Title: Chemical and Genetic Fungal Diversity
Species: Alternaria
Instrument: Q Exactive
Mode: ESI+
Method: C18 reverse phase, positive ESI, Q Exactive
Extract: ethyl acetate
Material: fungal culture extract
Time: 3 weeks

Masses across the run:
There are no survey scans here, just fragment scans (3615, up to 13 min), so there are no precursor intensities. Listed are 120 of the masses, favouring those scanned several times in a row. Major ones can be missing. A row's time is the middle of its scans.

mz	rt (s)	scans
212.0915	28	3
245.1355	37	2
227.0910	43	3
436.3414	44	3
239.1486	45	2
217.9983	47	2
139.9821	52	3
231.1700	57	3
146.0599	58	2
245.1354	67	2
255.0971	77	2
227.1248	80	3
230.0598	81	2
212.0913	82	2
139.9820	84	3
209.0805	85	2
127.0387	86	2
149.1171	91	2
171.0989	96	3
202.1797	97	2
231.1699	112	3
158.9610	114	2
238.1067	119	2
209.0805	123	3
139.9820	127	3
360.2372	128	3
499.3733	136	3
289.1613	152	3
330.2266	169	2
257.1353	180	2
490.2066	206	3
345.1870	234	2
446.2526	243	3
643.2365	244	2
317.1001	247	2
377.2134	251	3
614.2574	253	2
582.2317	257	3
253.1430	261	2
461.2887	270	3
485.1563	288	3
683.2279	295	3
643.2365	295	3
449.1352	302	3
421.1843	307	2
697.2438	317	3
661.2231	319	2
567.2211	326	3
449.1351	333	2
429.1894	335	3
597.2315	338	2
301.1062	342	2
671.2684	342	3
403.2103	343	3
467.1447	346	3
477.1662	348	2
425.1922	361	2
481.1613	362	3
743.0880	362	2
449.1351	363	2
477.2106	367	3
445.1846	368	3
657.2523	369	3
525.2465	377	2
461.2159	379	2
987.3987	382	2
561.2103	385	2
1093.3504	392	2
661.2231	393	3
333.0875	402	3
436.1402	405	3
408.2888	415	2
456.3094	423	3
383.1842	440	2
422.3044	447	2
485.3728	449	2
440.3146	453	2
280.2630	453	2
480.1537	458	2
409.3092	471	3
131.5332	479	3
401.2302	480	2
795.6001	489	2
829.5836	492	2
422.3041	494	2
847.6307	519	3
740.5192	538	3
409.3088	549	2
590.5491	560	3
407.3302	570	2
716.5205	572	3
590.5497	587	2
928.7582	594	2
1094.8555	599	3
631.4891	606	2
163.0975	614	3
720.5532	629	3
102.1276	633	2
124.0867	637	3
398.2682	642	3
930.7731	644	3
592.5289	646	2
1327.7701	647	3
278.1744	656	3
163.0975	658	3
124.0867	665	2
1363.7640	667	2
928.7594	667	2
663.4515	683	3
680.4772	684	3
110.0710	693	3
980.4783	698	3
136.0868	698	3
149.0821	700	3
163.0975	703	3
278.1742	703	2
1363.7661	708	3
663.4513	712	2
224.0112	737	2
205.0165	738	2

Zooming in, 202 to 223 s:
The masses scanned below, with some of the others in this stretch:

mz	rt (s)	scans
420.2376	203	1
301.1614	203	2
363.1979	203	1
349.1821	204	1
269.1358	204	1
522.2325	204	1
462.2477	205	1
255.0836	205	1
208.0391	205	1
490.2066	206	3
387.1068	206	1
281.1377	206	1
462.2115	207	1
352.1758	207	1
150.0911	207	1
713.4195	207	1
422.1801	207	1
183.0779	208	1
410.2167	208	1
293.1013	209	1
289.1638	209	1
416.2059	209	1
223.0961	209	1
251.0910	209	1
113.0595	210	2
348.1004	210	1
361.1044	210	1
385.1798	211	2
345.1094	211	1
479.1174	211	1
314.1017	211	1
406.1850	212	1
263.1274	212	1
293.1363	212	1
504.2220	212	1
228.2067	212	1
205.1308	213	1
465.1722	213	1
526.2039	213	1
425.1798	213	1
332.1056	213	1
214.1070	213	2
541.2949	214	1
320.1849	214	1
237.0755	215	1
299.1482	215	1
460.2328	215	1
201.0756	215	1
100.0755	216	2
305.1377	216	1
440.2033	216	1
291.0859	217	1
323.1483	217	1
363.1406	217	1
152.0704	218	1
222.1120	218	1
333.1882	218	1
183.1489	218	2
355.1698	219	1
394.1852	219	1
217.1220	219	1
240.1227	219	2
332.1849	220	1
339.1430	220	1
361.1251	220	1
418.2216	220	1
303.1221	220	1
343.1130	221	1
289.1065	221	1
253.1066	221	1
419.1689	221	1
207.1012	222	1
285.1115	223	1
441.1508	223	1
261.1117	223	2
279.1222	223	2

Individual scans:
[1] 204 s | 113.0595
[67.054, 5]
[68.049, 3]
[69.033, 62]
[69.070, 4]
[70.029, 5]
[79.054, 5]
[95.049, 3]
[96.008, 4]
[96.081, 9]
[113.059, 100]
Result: The ion is C6H9O2+.
Chance of each structure for C6H10O3 [M+H-H2O]+: 39% (Hydroxyethyl)methacrylate, C=C(C)C(=O)OCCO; 61% something else
Peak formulas, by exact mass: 67.054 C5H7+ (CH2O2 lost); 69.033 C4H5O+ (C2H4O lost); 69.070 C5H9+ (CO2 lost); 95.049 C6H7O+ (H2O lost); 113.059 C6H9O2+ precursor

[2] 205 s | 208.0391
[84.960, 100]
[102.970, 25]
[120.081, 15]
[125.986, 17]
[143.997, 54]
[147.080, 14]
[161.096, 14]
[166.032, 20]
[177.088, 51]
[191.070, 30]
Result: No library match. No confident formula.

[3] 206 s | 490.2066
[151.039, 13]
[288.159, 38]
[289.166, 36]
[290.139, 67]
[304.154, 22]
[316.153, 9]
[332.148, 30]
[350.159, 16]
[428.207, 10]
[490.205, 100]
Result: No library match. Candidate ion formulas, none certain: C25H32NO9+, score 0.85; C26H36NO4S2+, score 0.12. Under C25H32NO9+: peaks explained: 428.207 C24H30NO6+, 350.159 C18H24NO6+, 332.148 C18H22NO5+, 316.153 C18H22NO4+, 304.154 C17H22NO4+, 290.139 C16H20NO4+, 288.159 C17H22NO3+, 151.039 C8H7O3+.

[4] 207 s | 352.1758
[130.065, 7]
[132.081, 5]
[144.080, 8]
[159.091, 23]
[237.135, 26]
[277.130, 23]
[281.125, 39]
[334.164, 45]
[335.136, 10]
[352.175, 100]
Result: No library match. Candidate ion formulas, none certain: C18H26NO6+, score 0.82. Top candidate: [M+H]+ of C18H25NO6. Under C18H26NO6+: fragments: 334.164 C18H24NO5+, 144.080 C10H10N+, 132.081 C9H10N+, 130.065 C9H8N+. Neutral losses: H2O to 334.164.

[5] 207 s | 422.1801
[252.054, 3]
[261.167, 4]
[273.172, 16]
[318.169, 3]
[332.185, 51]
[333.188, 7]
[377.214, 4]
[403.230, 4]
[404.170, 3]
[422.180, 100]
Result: Tentative composition C21H28NO8+.
Peak formulas, by exact mass: 273.172 C17H23NO2+•; 318.169 C18H24NO4+; 332.185 C19H26NO4+ (C2H2O4 lost); 404.170 C21H26NO7+ (H2O lost); 422.180 C21H28NO8+ precursor

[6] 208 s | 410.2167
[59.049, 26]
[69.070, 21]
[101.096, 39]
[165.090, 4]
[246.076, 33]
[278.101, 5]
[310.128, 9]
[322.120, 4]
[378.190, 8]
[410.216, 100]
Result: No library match. No confident formula. Neutral losses: CH4O to 378.190. Fragments with one fitting formula: 101.096 C6H13O+, 69.070 C5H9+, 59.049 C3H7O+.

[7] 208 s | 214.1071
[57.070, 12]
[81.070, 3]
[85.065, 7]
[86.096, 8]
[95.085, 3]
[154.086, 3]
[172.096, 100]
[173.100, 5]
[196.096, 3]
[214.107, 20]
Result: The ion is C10H16NO4+.
Peak formulas, by exact mass: 57.070 C4H9+; 85.065 C5H9O+; 86.096 C5H12N+; 172.096 C8H14NO3+ (C2H2O lost); 214.107 C10H16NO4+ precursor

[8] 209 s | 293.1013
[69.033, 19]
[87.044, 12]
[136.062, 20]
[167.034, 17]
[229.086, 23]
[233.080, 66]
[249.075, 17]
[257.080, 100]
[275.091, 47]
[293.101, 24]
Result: Ion C15H17O6+, likely [M+H]+ of C15H16O6; structure open.
Chance of each structure for C15H16O6 [M+H]+: 44% Altenuene, COc1cc(O)c2c(c1)C1=CC(O)C(O)CC1(C)OC2=O; 3% Penicillol B, COc1cc(O)c2c(c1)CC1(CC(=O)CC(C)O1)OC2=O; 53% something else
Peak formulas, by exact mass: 69.033 C4H5O+; 87.044 C4H7O2+; 167.034 C8H7O4+; 229.086 C14H13O3+ (CH2O2 + H2O lost); 233.080 C13H13O4+ (C2H4O2 lost); 249.075 C13H13O5+ (C2H4O lost); 257.080 C15H13O4+ (2 H2O lost); 275.091 C15H15O5+ (H2O lost); 293.101 C15H17O6+ precursor

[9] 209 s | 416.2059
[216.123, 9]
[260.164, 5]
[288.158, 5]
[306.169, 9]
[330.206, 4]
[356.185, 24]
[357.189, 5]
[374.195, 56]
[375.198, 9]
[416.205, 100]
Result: Tentatively Protostemotinine, COC1=C(C)C(=O)OC12C(=O)C(C)=C1CCCCN3C(C4CC(C)C(=O)O4)CCC132 or a related isomer (C23H29NO6, [M+H]+).
Chance of each structure for C23H29NO6 [M+H]+: 45% Protostemotinine, COC1=C(C)C(=O)OC12C(=O)C(C)=C1CCCCN3C(C4CC(C)C(=O)O4)CCC132; 7% COCCC=CC12C3CC4C5C(C)C(=C6OC(=O)C(C)=C6OC)OC5(O3)C1CCN42; 5% CCCCC12C3CC4C5C(C)C(=C6OC(=O)C(C)=C6OC(C)=O)OC5(O3)C1CCN42 (in silico); 43% something else
Peak formulas, by exact mass: 216.123 C10H18NO4+; 260.164 C16H22NO2+; 288.158 C17H22NO3+; 306.169 C17H24NO4+; 330.206 C20H28NO3+ (C3H2O3 lost); 356.185 C21H26NO4+ (C2H4O2 lost); 374.195 C21H28NO5+ (C2H2O lost); 416.205 C23H30NO6+ precursor

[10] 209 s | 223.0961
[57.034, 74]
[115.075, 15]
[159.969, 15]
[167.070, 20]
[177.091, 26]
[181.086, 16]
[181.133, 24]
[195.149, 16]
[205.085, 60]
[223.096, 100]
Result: Ion C12H15O4+, likely [M+H]+ of C12H14O4; structure open.
Peak formulas, by exact mass: 57.034 C3H5O+; 115.075 C6H11O2+; 167.070 C9H11O3+ (C3H4O lost); 177.091 C11H13O2+ (CH2O2 lost); 181.086 C10H13O3+ (C2H2O lost); 205.085 C12H13O3+ (H2O lost); 223.096 C12H15O4+ precursor

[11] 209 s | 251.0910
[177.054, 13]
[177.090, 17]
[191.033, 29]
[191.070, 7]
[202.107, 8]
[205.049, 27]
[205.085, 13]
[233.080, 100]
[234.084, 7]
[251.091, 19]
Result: Ion C13H15O5+, likely [M+H]+ of C13H14O5; structure open. Likely class: Isocoumarins and derivatives.
Chance of each structure for C13H14O5 [M+H]+: 29% Citrinin, CC1=C2C(=COC(C)C2C)C(=O)C(C(=O)O)=C1O; 22% COc1cc(O)c2c(=O)oc(CC(C)O)cc2c1; 49% something else
Peak formulas, by exact mass: 177.054 C10H9O3+ (C3H6O2 lost); 177.090 C11H13O2+ (C2H2O3 lost); 191.033 C10H7O4+ (C3H8O lost); 191.070 C11H11O3+ (C2H4O2 lost); 205.049 C11H9O4+ (C2H6O lost); 205.085 C12H13O3+ (CH2O2 lost); 233.080 C13H13O4+ (H2O lost); 251.091 C13H15O5+ precursor

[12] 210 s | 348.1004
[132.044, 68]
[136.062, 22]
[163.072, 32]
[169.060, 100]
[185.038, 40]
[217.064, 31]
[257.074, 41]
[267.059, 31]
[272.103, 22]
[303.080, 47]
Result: Ion C16H18N3O4S+, likely [M+H]+ of C16H17N3O4S; structure open.
Peak formulas, by exact mass: 132.044 C8H6NO+; 169.060 C7H9N2O3+; 217.064 C8H13N2O3S+; 257.074 C14H13N2OS+ (C2H5NO3 lost); 267.059 C15H11N2OS+; 272.103 C14H14N3O3+ (C2H4OS lost); 303.080 C15H15N2O3S+ (CH3NO lost)

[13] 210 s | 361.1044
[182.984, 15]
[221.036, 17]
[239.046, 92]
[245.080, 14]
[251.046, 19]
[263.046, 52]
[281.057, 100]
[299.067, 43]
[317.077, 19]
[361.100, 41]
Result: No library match. No confident formula.

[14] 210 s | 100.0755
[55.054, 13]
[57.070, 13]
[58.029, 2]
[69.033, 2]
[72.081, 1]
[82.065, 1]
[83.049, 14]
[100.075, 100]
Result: The ion is C5H10NO+.
Peak formulas, by exact mass: 55.054 C4H7+ (CH3NO lost); 57.070 C4H9+ (HNCO lost); 58.029 C2H4NO+ (C3H6 lost); 69.033 C4H5O+ (CH5N lost); 72.081 C4H10N+ (CO lost); 82.065 C5H8N+ (H2O lost); 83.049 C5H7O+ (NH3 lost); 100.075 C5H10NO+ precursor

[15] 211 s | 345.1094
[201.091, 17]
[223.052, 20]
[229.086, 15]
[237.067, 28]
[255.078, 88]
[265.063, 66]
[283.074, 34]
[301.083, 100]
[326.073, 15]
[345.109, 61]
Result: Reads as metal adduct ion.

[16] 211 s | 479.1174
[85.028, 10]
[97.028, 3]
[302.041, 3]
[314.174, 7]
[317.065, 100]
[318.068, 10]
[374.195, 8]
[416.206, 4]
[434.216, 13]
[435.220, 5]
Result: Tentative composition C22H23O12+. Another ion of the same compound would help confirm this.
Peak formulas, by exact mass: 85.028 C4H5O2+; 317.065 C16H13O7+

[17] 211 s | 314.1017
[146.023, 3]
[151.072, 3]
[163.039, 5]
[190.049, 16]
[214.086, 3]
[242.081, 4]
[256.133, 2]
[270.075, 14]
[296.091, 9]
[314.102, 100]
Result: Ion C17H16NO5+, likely [M+H]+ of C17H15NO5; structure open.
Peak formulas, by exact mass: 163.039 C9H7O3+; 190.049 C10H8NO3+; 214.086 C13H12NO2+; 242.081 C14H12NO3+ (C3H4O2 lost); 270.075 C15H12NO4+ (C2H4O lost); 296.091 C17H14NO4+ (H2O lost); 314.102 C17H16NO5+ precursor

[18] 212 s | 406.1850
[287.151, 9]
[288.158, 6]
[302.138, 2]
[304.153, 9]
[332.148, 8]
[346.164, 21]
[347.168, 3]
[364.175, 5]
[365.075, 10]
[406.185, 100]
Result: Ion C21H28NO7+, likely [M+H]+ of C21H27NO7; structure open.
Chance of each structure for C21H27NO7 [M+H]+: 10% Clivoline, C=CC1=CC(C)C(C)(OC(C)=O)C(=O)OCC2=CCN(C)CCC(OC1=O)C2=O; 90% something else
Peak formulas, by exact mass: 287.151 C17H21NO3+•; 288.158 C17H22NO3+; 302.138 C17H20NO4+; 304.153 C17H22NO4+; 332.148 C18H22NO5+ (C3H6O2 lost); 346.164 C19H24NO5+ (C2H4O2 lost); 364.175 C19H26NO6+ (C2H2O lost); 406.185 C21H28NO7+ precursor

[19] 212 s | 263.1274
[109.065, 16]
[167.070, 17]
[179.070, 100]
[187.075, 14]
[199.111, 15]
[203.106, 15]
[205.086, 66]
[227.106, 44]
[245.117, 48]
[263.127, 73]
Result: The ion is C15H19O4+.
Peak formulas, by exact mass: 109.065 C7H9O+; 167.070 C9H11O3+ (C6H8O lost); 179.070 C10H11O3+ (C5H8O lost); 187.075 C12H11O2+ (C3H8O2 lost); 199.111 C14H15O+ (CH2O2 + H2O lost); 203.106 C13H15O2+ (C2H4O2 lost); 205.086 C12H13O3+ (C3H6O lost); 227.106 C15H15O2+ (2 H2O lost); 245.117 C15H17O3+ (H2O lost); 263.127 C15H19O4+ precursor

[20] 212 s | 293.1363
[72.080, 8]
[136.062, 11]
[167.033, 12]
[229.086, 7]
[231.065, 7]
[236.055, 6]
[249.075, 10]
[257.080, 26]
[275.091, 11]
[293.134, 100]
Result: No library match. No confident formula. Fragments with one fitting formula: 136.062 C5H6N5+, 72.080 C4H10N+. Commonly read as 136.062 (protonated adenine), though other structures fit.

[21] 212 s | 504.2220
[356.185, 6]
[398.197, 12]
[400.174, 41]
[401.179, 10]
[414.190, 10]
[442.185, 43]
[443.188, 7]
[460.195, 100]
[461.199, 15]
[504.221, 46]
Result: Tentative composition C26H34NO9+. This scan alone may not settle the call.
Peak formulas, by exact mass: 356.185 C21H26NO4+; 398.197 C23H28NO5+; 400.174 C22H26NO6+; 414.190 C23H28NO6+ (C3H6O3 lost); 442.185 C24H28NO7+ (C2H6O2 lost); 460.195 C24H30NO8+ (C2H4O lost); 504.221 C26H34NO9+ precursor

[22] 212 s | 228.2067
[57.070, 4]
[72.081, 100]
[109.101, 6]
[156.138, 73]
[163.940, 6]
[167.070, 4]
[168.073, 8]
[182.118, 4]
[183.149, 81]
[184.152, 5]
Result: The ion is C12H26N3O+. This scan alone may not settle the call.
Peak formulas, by exact mass: 57.070 C4H9+; 72.081 C4H10N+; 109.101 C8H13+; 156.138 C9H18NO+ (C3H8N2 lost); 183.149 C10H19N2O+ (C2H7N lost)

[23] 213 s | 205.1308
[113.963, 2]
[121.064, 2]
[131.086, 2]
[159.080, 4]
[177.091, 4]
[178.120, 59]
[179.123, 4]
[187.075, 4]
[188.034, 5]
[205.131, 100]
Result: Tentative composition C10H18N2NaO+.
Peak formulas, by exact mass: 178.120 C9H17NNaO+ (HCN lost); 205.131 C10H18N2NaO+ precursor

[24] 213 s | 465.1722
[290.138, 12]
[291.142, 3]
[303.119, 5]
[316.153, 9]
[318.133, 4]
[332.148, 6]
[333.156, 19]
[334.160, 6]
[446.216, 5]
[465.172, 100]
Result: Tentative composition C21H30NaO10+. Another ion of the same compound would help confirm this.

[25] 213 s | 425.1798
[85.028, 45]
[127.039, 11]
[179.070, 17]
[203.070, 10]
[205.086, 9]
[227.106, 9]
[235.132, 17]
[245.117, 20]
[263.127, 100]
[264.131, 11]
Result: Ion C21H29O9+, likely [M+H]+ of C21H28O9; structure open.
Peak formulas, by exact mass: 85.028 C4H5O2+; 127.039 C6H7O3+; 179.070 C10H11O3+; 203.070 C12H11O3+; 205.086 C12H13O3+; 227.106 C15H15O2+; 235.132 C14H19O3+; 245.117 C15H17O3+; 263.127 C15H19O4+

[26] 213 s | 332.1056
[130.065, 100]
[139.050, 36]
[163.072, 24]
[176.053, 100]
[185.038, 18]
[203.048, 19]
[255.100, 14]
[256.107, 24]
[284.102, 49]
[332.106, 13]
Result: Ion C16H18N3O3S+, likely [M+H]+ of C16H17N3O3S; structure open.
Chance of each structure for C16H17N3O3S [M+H]+: 18% CSC1(CO)C(=O)NC(=Cc2c[nH]c3ccccc23)C(=O)N1C; 82% something else
Peak formulas, by exact mass: 130.065 C9H8N+; 139.050 C6H7N2O2+; 176.053 C10H10NS+; 255.100 C14H13N3O2+•; 256.107 C14H14N3O2+ (C2H4OS lost); 284.102 C15H14N3O3+ (CH4S lost); 332.106 C16H18N3O3S+ precursor

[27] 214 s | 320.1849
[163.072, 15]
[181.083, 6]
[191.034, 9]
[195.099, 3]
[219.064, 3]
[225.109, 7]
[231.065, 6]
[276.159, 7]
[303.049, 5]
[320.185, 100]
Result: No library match. No confident formula.

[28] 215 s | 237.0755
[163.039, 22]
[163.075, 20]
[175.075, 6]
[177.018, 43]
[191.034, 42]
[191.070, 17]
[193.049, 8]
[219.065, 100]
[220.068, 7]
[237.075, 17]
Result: The ion is C12H13O5+. Likely class: Isocoumarins and derivatives.
Peak formulas, by exact mass: 163.039 C9H7O3+ (C3H6O2 lost); 163.075 C10H11O2+ (C2H2O3 lost); 175.075 C11H11O2+ (CH2O3 lost); 177.018 C9H5O4+ (C3H8O lost); 191.034 C10H7O4+ (C2H6O lost); 191.070 C11H11O3+ (CH2O2 lost); 193.049 C10H9O4+ (C2H4O lost); 219.065 C12H11O4+ (H2O lost); 237.075 C12H13O5+ precursor

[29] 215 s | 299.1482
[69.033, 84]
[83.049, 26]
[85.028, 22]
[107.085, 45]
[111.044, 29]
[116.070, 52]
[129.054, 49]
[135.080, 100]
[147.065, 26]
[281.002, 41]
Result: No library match. No confident formula. Fragments with one fitting formula: 135.080 C9H11O+, 129.054 C6H9O3+, 116.070 C5H10NO2+, 111.044 C6H7O2+, 107.085 C8H11+, 85.028 C4H5O2+, 83.049 C5H7O+, 69.033 C4H5O+.

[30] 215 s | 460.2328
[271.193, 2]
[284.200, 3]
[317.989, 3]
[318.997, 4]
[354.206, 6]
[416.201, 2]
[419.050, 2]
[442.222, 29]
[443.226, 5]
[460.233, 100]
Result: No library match. Candidate ion formulas, none certain: C25H34NO7+, score 0.78. Top candidate: [M+H]+ of C25H33NO7. Under C25H34NO7+: peaks explained: 442.222 C25H32NO6+, 354.206 C22H28NO3+, 284.200 C19H26NO+. Neutral losses: H2O to 442.222, C6H8O6 to 284.200.

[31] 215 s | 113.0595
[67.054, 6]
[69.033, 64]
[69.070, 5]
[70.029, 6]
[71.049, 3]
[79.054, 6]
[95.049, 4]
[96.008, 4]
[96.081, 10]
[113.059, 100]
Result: The ion is C6H9O2+.
Chance of each structure for C6H10O3 [M+H-H2O]+: 39% (Hydroxyethyl)methacrylate, C=C(C)C(=O)OCCO; 61% something else
Peak formulas, by exact mass: 67.054 C5H7+ (CH2O2 lost); 69.033 C4H5O+ (C2H4O lost); 69.070 C5H9+ (CO2 lost); 71.049 C4H7O+ (C2H2O lost); 95.049 C6H7O+ (H2O lost); 113.059 C6H9O2+ precursor

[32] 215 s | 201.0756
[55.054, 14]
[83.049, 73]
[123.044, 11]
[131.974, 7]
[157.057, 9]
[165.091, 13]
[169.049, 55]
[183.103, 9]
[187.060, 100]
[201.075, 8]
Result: Ion C9H13O5+, likely [M+H]+ of C9H12O5; structure open.
Peak formulas, by exact mass: 55.054 C4H7+; 83.049 C5H7O+; 123.044 C7H7O2+ (C2H6O3 lost); 169.049 C8H9O4+ (CH4O lost); 187.060 C8H11O5+ (CH2 lost); 201.075 C9H13O5+ precursor

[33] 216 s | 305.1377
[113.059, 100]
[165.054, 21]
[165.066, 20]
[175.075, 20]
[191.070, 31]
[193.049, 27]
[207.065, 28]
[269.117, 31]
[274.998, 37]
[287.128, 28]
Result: Ion C17H21O5+, likely [M+H]+ of C17H20O5; structure open.
Peak formulas, by exact mass: 113.059 C6H9O2+; 165.054 C9H9O3+; 175.075 C11H11O2+; 191.070 C11H11O3+; 193.049 C10H9O4+; 207.065 C11H11O4+ (C6H10O lost); 269.117 C17H17O3+ (2 H2O lost); 287.128 C17H19O4+ (H2O lost)

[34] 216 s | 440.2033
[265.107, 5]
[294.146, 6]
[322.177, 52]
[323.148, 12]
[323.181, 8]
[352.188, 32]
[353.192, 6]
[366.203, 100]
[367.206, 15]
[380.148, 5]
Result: Tentative composition C23H31NNaO6+.
Peak formulas, by exact mass: 265.107 C14H17O5+; 294.146 C17H21NNaO2+; 322.177 C19H25NNaO2+; 323.148 C17H23O6+; 352.188 C20H27NNaO3+ (C3H4O3 lost); 366.203 C21H29NNaO3+ (C2H2O3 lost)

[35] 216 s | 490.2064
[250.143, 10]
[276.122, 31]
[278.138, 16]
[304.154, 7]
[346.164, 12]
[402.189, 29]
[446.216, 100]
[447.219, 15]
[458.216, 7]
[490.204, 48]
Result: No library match. Candidate ion formulas, none certain: C25H32NO9+, score 0.88. Under C25H32NO9+: assigned product ions: 446.216 C24H32NO7+, 402.189 C22H28NO6+, 346.164 C19H24NO5+, 304.154 C17H22NO4+, 278.138 C15H20NO4+, 276.122 C15H18NO4+, 250.143 C14H20NO3+. Neutral losses: CO2 to 446.216.

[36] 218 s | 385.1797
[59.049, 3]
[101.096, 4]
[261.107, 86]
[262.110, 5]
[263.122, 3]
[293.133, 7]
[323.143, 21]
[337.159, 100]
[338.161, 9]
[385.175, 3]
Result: Tentative composition C13H26N6NaO6+.
Chance of each structure for C13H26N6O6 [M+Na]+: 32% COCN(COC)c1nc(N(CO)CO)nc(N(COC)COC)n1; 12% COCN(CO)c1nc(N(CO)COC)nc(N(COC)COC)n1; 56% something else
Peak formulas, by exact mass: 101.096 C6H13O+; 293.133 C10H18N6NaO3+ (C3H8O3 lost); 323.143 C11H20N6NaO4+ (C2H6O2 lost); 337.159 C12H22N6NaO4+ (CH4O2 lost); 385.175 C13H26N6NaO6+ precursor

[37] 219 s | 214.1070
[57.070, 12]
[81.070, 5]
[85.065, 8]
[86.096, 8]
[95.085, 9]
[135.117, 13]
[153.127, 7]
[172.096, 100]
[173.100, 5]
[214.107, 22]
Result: The ion is C10H16NO4+.
Peak formulas, by exact mass: 57.070 C4H9+; 81.070 C6H9+; 85.065 C5H9O+; 86.096 C5H12N+; 95.085 C7H11+; 172.096 C8H14NO3+ (C2H2O lost); 214.107 C10H16NO4+ precursor

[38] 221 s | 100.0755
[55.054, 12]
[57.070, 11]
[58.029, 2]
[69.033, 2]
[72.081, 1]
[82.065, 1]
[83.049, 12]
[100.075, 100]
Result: The ion is C5H10NO+.
Peak formulas, by exact mass: 55.054 C4H7+ (CH3NO lost); 57.070 C4H9+ (HNCO lost); 58.029 C2H4NO+ (C3H6 lost); 69.033 C4H5O+ (CH5N lost); 72.081 C4H10N+ (CO lost); 82.065 C5H8N+ (H2O lost); 83.049 C5H7O+ (NH3 lost); 100.075 C5H10NO+ precursor

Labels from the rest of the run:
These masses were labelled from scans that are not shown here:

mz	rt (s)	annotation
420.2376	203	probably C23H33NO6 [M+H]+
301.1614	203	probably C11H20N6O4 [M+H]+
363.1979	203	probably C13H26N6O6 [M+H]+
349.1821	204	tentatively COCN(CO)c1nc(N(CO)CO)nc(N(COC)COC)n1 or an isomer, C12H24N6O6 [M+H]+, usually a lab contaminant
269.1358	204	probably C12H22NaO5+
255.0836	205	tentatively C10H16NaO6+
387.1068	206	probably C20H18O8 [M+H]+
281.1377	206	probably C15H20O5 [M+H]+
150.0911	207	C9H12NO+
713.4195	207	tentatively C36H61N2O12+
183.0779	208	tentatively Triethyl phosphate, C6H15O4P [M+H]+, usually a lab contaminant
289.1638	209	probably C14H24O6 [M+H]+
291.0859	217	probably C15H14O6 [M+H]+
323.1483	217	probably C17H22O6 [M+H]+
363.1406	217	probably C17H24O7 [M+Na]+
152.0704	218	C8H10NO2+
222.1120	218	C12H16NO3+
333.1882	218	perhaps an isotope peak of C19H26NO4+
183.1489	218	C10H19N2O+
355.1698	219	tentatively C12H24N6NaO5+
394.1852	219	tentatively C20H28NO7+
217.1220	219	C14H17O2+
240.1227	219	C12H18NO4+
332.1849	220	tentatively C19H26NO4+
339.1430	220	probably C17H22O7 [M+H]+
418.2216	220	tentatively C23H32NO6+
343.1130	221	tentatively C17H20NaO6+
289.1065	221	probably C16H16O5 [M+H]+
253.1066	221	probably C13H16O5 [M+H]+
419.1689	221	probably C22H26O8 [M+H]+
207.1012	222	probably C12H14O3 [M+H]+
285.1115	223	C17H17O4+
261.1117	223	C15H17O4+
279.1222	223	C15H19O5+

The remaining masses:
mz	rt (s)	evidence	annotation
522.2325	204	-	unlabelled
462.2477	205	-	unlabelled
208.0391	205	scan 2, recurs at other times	unlabelled (perhaps background, or a peak's tail)
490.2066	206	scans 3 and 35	unlabelled
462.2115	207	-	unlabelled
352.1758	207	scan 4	unlabelled
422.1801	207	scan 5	tentatively C21H28NO8+
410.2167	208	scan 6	unlabelled
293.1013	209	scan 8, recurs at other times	probably C15H16O6 [M+H]+ (perhaps background, or a peak's tail)
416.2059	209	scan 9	tentatively Protostemotinine or an isomer, C23H29NO6 [M+H]+
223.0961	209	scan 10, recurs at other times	probably C12H14O4 [M+H]+ (perhaps background, or a peak's tail)
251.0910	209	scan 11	probably C13H14O5 [M+H]+
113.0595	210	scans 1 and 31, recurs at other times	C6H9O2+ (perhaps background, or a peak's tail)
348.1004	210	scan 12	probably C16H17N3O4S [M+H]+
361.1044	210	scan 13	unlabelled
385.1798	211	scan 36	tentatively C13H26N6NaO6+
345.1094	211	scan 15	probably a metal adduct ion
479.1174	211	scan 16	tentatively C22H23O12+
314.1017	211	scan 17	probably C17H15NO5 [M+H]+
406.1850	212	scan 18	probably C21H27NO7 [M+H]+
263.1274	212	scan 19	C15H19O4+
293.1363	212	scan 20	unlabelled
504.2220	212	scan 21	tentatively C26H34NO9+
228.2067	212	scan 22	probably C12H26N3O+
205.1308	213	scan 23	tentatively C10H18N2NaO+
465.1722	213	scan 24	tentatively C21H30NaO10+
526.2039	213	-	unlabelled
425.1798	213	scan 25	probably C21H28O9 [M+H]+
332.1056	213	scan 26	probably C16H17N3O3S [M+H]+
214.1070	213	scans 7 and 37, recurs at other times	C10H16NO4+ (perhaps background, or a peak's tail)
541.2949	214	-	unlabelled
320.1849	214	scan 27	unlabelled
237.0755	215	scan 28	C12H13O5+
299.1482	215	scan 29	unlabelled
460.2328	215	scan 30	unlabelled
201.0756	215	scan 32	probably C9H12O5 [M+H]+
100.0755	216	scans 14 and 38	C5H10NO+
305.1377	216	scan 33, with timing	probably [M+H-H2O]+ of the molecule that gives 323.1483 (C17H22O6)
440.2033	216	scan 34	tentatively C23H31NNaO6+
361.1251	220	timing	probably [M+Na]+ of the molecule that gives 339.1430 (C17H22O7)
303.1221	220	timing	probably [M+H-2H2O]+ of the molecule that gives 339.1430 (C17H22O7)
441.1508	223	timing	probably [M+Na]+ of the molecule that gives 419.1689 (C22H26O8)

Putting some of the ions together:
- At 217 s, 2 masses probably come from one molecule, C17H22O6: 323.1483 [M+H]+ and 305.1377 [M+H-H2O]+.
- At 220 s, 3 masses probably come from one molecule, C17H22O7: 339.1430 [M+H]+, 361.1251 [M+Na]+ and 303.1221 [M+H-2H2O]+.
- At 221 s, 2 masses probably come from one molecule, C22H26O8: 419.1689 [M+H]+ and 441.1508 [M+Na]+.